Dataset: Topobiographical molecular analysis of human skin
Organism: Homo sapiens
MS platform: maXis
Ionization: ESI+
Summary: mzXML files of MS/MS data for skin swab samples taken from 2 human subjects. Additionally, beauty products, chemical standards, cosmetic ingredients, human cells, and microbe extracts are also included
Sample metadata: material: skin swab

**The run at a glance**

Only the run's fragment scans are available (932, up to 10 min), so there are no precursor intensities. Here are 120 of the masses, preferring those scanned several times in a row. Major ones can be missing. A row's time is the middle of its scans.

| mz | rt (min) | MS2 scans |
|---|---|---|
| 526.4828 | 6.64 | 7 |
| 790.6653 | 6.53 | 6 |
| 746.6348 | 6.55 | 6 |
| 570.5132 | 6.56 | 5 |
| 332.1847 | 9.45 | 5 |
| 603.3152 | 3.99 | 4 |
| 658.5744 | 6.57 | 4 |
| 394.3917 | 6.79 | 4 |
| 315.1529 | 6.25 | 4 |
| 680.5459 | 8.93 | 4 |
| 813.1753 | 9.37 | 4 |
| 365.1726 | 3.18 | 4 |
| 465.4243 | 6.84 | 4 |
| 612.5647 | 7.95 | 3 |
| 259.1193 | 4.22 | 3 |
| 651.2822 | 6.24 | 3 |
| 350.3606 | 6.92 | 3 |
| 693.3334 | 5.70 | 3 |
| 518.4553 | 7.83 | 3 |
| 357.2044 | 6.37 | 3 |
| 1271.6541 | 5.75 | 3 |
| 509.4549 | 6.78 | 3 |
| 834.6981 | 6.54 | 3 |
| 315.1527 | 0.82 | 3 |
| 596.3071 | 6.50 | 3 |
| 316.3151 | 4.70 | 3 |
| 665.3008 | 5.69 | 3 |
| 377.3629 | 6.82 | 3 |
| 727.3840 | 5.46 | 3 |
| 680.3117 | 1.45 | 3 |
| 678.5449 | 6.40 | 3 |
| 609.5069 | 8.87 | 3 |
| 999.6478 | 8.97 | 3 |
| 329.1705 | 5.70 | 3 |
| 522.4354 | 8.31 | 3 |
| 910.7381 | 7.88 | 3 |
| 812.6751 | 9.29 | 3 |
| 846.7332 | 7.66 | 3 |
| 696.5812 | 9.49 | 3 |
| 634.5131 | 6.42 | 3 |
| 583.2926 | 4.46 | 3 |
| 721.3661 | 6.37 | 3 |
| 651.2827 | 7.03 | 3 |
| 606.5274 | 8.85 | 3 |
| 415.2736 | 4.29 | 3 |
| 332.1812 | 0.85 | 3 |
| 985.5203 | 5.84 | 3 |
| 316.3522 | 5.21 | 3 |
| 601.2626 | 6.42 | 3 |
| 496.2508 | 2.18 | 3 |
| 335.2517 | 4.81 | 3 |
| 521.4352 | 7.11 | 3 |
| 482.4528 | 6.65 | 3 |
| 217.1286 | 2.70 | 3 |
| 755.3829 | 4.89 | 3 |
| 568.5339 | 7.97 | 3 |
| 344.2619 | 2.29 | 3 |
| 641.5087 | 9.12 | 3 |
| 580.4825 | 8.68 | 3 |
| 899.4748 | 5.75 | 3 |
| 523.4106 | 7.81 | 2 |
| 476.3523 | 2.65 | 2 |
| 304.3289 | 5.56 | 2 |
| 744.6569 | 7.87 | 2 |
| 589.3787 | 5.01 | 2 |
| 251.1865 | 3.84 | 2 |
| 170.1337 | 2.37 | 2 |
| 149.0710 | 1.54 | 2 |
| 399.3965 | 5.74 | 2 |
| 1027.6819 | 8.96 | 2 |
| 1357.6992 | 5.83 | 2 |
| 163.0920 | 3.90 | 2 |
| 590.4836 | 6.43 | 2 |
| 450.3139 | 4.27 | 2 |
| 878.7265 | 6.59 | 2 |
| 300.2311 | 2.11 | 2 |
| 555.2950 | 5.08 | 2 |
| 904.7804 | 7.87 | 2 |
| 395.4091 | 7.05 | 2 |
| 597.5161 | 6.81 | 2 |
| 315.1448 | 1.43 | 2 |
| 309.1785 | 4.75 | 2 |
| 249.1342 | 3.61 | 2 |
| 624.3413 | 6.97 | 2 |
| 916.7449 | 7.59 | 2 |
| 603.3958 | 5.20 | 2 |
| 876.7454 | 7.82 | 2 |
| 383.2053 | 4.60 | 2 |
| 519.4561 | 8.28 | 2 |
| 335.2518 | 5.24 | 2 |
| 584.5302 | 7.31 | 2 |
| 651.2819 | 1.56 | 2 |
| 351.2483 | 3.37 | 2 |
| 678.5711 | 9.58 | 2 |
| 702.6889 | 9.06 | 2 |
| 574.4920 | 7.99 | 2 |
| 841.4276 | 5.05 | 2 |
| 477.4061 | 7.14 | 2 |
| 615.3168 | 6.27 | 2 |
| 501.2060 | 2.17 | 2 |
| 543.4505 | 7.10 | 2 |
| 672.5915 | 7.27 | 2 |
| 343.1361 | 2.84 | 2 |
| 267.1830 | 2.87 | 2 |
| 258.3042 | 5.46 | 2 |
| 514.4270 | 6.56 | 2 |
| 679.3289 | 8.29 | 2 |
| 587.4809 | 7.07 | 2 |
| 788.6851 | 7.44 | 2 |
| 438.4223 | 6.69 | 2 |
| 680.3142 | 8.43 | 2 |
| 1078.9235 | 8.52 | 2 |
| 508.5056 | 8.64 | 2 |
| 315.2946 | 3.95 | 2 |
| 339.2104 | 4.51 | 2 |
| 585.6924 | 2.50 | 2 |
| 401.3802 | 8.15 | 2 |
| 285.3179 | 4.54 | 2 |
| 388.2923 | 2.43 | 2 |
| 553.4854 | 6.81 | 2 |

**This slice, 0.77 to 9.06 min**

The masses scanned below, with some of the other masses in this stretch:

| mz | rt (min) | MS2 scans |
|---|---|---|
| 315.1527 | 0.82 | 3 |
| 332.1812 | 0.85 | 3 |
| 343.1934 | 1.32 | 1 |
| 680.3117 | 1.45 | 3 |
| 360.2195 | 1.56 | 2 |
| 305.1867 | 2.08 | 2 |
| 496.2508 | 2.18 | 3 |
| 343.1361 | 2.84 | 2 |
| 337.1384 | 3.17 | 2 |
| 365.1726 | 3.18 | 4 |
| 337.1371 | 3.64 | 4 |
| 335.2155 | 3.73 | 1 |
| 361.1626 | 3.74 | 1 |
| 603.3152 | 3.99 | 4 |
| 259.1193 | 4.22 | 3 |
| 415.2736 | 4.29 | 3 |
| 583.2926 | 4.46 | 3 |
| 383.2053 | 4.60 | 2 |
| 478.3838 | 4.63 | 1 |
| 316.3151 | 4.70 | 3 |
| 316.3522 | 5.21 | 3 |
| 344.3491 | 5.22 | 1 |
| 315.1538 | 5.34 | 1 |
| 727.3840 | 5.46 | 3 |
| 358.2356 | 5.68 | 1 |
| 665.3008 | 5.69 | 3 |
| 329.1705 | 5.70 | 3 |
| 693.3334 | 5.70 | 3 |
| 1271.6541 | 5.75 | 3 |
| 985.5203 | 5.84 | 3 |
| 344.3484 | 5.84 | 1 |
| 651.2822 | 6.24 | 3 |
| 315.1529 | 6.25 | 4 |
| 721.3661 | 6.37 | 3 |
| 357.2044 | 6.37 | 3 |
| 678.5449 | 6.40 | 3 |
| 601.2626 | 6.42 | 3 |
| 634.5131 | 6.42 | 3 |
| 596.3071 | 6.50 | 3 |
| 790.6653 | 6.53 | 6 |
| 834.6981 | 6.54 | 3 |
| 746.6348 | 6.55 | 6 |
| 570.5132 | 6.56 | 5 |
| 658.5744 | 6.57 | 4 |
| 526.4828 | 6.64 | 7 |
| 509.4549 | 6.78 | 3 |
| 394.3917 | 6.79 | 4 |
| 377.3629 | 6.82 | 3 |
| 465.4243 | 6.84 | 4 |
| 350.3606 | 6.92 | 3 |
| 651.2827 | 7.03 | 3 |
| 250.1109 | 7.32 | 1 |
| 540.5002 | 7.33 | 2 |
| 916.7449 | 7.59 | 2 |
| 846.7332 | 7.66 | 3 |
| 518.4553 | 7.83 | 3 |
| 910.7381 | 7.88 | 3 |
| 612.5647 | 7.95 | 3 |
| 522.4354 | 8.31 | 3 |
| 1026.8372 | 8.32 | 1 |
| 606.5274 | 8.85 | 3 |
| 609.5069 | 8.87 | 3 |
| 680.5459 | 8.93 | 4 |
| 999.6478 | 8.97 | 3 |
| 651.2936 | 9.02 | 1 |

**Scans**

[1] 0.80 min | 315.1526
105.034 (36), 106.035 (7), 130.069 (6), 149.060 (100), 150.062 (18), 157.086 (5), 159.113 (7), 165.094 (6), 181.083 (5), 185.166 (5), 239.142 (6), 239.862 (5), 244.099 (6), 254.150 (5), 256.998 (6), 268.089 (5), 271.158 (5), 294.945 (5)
Tentative composition C17H24NaO4+. (p = 0.54).
Peak formulas, by exact mass:
105.034 C7H5O+
149.060 C9H9O2+
157.086 C8H13O3+
181.083 C8H14NaO3+
239.142 C17H19O+
Structure candidates for C17H24O4 [M+Na]+, most likely first:
0.19 2-octanoyloxyethyl benzoate, CCCCCCCC(=O)OCCOC(=O)c1ccccc1
0.05 2-(2-ethylhexanoyloxy)ethyl benzoate, CCCCC(CC)C(=O)OCCOC(=O)c1ccccc1
0.76 something else

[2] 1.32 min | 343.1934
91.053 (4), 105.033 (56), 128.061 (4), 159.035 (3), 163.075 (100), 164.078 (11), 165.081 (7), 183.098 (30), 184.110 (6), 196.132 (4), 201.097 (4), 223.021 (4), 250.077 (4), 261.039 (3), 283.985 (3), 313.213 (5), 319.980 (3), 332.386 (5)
Tentative composition C21H27O4+. (p = 0.88).
Peak formulas, by exact mass:
105.033 C7H5O+
163.075 C10H11O2+
183.098 C10H15O3+

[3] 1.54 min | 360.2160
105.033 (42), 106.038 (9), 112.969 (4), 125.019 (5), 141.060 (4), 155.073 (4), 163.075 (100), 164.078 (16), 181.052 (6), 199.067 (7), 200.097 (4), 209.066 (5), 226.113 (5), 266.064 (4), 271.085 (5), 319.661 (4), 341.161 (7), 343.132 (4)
Tentative composition C21H30NO4+. Another ion of the same compound would help confirm this. (p = 0.61).
Peak formulas, by exact mass:
105.033 C7H5O+
163.075 C10H11O2+

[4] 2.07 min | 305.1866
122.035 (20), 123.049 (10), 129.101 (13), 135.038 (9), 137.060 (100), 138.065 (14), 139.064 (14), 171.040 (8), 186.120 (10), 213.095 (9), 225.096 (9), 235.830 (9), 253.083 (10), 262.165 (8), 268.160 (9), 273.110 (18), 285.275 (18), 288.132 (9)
Tentative composition C17H25N2O3+. (p = 0.58).
Peak formulas, by exact mass:
129.101 C6H13N2O+
137.060 C8H9O2+
Structure candidates for C17H24N2O3 [M+H]+, most likely first:
0.14 COc1cc(C2N3CC4(C)CN2CC(C)(C3)C4O)ccc1O
0.86 something else

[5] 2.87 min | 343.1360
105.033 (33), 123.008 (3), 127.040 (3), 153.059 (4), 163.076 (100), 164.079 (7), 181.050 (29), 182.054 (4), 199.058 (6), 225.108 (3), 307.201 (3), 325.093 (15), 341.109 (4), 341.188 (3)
Tentative composition C17H19N4O4+. A better scan would help confirm this. (p = 0.60).
Peak formulas, by exact mass:
105.033 C7H5O+
163.076 C10H11O2+

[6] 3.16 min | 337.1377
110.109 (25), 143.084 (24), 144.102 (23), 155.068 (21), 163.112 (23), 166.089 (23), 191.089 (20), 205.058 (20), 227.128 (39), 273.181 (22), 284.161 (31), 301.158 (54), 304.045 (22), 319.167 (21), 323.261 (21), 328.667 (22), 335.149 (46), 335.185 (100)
Tentative composition C19H22NaO4+. Another ion of the same compound would help confirm this.

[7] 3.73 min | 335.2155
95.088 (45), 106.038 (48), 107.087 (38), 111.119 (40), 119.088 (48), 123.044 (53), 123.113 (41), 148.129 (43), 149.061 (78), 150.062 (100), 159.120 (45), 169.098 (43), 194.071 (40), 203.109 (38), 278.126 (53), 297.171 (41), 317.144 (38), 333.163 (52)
Tentative composition C18H32NaO4+. Another ion of the same compound would help confirm this.

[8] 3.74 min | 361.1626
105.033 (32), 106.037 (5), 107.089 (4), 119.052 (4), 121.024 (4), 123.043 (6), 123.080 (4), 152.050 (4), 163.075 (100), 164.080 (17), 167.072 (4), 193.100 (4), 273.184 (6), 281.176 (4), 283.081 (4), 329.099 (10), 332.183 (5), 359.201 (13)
Tentative composition C20H25O6+. (p = 0.82).
Peak formulas, by exact mass:
105.033 C7H5O+
123.043 C7H7O2+
163.075 C10H11O2+
273.184 C18H25O2+

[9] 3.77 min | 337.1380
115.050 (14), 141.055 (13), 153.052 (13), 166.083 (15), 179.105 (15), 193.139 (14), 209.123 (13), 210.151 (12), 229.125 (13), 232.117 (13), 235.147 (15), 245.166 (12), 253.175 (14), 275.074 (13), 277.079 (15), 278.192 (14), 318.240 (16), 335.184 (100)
Tentative composition C19H22NaO4+. Another ion of the same compound would help confirm this.

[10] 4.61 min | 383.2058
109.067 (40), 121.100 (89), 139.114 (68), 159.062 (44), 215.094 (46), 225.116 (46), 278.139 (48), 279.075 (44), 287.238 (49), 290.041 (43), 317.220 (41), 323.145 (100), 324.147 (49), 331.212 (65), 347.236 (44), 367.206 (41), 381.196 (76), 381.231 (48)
Tentative composition C20H31O7+. Another ion of the same compound would help confirm this.

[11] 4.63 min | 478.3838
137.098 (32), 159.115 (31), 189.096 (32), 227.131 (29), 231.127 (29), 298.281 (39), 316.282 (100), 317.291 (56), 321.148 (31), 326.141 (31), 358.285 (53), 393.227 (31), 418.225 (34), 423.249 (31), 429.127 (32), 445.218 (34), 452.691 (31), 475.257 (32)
Tentative composition C29H52NO4+. A better scan would help confirm this.

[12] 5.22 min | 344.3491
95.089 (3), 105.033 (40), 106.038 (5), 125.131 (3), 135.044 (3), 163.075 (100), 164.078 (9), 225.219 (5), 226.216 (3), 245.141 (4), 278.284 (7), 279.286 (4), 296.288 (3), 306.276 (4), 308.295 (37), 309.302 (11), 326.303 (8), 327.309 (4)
Tentative composition C21H46NO2+. A better scan would help confirm this.

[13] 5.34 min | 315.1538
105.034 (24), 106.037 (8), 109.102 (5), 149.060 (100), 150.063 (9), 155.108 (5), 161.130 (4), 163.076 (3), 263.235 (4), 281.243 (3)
Tentative composition C17H24NaO4+. (p = 0.54).
Peak formulas, by exact mass:
105.034 C7H5O+
149.060 C9H9O2+
Structure candidates for C17H24O4 [M+Na]+, most likely first:
0.19 2-octanoyloxyethyl benzoate, CCCCCCCC(=O)OCCOC(=O)c1ccccc1
0.05 2-(2-ethylhexanoyloxy)ethyl benzoate, CCCCC(CC)C(=O)OCCOC(=O)c1ccccc1
0.76 something else

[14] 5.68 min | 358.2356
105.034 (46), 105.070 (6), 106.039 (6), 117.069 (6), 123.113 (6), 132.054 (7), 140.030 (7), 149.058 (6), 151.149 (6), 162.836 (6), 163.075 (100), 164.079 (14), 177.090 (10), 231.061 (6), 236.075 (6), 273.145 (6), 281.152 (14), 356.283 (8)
Tentative composition C22H32NO3+. A better scan would help confirm this. (p = 0.82).
Peak formulas, by exact mass:
105.034 C7H5O+
105.070 C8H9+
117.069 C9H9+
149.058 C9H9O2+
163.075 C10H11O2+
177.090 C11H13O2+
273.145 C17H21O3+
281.152 C19H21O2+
Structure candidates for C22H31NO3 [M+H]+, most likely first:
0.12 oxybutynin, CCN(CC)CC#CCOC(=O)C(O)(c1ccccc1)C1CCCCC1
0.88 something else

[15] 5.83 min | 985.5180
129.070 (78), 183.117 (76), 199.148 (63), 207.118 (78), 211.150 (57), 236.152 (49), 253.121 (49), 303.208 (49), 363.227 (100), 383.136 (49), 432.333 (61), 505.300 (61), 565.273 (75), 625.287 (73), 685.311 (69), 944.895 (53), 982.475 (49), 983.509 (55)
Tentative composition C51H78NaO17+. Another ion of the same compound would help confirm this. (p = 0.71).
Peak formulas, by exact mass:
129.070 C10H9+
183.117 C14H15+
199.148 C15H19+

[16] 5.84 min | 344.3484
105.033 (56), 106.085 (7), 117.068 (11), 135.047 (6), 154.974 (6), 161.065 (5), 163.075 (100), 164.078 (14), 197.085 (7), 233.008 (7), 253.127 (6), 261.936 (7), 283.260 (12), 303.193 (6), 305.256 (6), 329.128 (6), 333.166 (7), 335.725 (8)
Tentative composition C21H46NO2+. A better scan would help confirm this.

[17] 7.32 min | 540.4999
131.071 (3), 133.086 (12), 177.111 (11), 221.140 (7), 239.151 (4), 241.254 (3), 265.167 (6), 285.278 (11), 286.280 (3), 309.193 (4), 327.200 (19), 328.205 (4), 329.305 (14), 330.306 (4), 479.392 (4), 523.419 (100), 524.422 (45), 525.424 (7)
Tentative composition C33H66NO4+. Some main peaks are unassigned, so the spectrum may be mixed.

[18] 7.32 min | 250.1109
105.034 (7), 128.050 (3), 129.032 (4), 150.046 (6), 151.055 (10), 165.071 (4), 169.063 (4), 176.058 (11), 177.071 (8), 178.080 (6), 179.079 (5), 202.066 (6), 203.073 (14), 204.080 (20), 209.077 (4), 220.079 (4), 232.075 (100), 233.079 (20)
Reads as calcium adduct ion (CaC12H20NO2+). (p = 0.71)

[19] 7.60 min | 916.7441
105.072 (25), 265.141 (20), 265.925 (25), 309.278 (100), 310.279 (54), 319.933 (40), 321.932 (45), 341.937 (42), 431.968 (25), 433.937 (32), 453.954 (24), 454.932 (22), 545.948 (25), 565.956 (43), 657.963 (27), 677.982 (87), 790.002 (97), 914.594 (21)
Tentative composition C59H98NO6+.

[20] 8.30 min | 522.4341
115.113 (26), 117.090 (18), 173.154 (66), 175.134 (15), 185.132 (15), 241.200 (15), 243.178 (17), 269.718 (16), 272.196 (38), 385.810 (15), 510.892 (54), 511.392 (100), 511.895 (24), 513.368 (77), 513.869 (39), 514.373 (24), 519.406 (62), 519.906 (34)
Tentative composition C28H60NO7+. A better scan would help confirm this.

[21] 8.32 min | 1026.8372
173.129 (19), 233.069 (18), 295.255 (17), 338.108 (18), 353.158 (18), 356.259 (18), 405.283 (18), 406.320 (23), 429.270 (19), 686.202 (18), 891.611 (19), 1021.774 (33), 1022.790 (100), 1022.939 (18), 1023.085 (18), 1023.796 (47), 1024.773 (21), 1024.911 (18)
Tentative composition C67H112NO6+. A better scan would help confirm this.

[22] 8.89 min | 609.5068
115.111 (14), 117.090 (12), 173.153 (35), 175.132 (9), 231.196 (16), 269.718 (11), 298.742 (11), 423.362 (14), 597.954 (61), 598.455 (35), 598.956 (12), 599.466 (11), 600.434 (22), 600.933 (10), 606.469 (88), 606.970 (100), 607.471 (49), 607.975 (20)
Tentative composition C32H69N2O8+. Another ion of the same compound would help confirm this.

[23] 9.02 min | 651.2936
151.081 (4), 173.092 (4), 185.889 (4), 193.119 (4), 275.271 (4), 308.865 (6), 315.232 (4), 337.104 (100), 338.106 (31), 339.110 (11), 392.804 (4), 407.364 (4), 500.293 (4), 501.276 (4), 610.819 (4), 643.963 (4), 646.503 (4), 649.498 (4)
Tentative composition C38H44NaO8+. Another ion of the same compound would help confirm this. (p = 0.62)

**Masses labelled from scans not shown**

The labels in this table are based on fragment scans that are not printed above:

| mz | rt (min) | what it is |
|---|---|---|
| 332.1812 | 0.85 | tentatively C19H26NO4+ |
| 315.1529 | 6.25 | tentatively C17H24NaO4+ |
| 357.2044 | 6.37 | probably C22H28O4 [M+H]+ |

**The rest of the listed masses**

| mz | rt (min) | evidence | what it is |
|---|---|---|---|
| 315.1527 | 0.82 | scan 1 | tentatively C17H24NaO4+ |
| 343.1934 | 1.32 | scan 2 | tentatively C21H27O4+ |
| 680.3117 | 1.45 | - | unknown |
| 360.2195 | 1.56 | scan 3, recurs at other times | tentatively C21H30NO4+ (perhaps background, or a peak's tail) |
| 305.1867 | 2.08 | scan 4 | tentatively C17H25N2O3+ |
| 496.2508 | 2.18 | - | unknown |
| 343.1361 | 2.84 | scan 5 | tentatively C17H19N4O4+ |
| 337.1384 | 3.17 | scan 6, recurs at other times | tentatively C19H22NaO4+ (perhaps background, or a peak's tail) |
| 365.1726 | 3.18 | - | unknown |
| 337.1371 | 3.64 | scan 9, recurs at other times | tentatively C19H22NaO4+ (perhaps background, or a peak's tail) |
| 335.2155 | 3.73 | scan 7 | tentatively C18H32NaO4+ |
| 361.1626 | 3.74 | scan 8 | tentatively C20H25O6+ |
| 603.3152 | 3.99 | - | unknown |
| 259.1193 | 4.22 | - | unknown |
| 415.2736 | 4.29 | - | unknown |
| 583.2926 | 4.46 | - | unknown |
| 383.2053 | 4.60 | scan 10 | tentatively C20H31O7+ |
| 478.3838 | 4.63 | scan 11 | tentatively C29H52NO4+ |
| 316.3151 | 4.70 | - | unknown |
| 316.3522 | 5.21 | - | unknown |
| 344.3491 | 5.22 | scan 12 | tentatively C21H46NO2+ |
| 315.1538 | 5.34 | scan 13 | tentatively C17H24NaO4+ |
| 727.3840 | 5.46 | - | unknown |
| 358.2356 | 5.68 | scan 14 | tentatively C22H32NO3+ |
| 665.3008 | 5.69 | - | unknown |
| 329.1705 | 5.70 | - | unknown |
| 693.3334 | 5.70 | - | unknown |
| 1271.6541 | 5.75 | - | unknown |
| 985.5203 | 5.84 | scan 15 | tentatively C51H78NaO17+ |
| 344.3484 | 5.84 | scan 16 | tentatively C21H46NO2+ |
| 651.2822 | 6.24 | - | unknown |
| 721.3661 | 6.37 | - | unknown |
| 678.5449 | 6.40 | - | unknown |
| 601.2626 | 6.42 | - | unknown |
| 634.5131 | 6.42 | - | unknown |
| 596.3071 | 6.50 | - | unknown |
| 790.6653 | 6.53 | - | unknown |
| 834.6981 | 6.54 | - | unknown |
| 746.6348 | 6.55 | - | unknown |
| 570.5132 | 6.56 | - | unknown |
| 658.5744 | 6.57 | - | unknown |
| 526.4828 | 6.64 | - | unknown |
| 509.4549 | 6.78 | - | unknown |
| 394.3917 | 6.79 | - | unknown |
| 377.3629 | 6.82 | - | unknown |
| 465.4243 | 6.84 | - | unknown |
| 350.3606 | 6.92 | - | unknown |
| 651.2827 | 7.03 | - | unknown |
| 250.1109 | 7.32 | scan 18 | probably a calcium adduct ion |
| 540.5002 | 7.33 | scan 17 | tentatively C33H66NO4+ (the spectrum may be mixed) |
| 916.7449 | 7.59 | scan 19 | tentatively C59H98NO6+, in a PEG-type series, so probably a contaminant |
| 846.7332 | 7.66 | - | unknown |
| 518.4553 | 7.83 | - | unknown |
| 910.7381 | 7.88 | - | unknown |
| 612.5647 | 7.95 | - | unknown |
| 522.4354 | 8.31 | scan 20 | tentatively C28H60NO7+ |
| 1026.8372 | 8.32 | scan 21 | tentatively C67H112NO6+ |
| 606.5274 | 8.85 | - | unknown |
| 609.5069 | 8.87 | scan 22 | tentatively C32H69N2O8+ |
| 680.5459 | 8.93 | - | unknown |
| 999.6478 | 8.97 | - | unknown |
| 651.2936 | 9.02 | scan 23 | tentatively C38H44NaO8+ |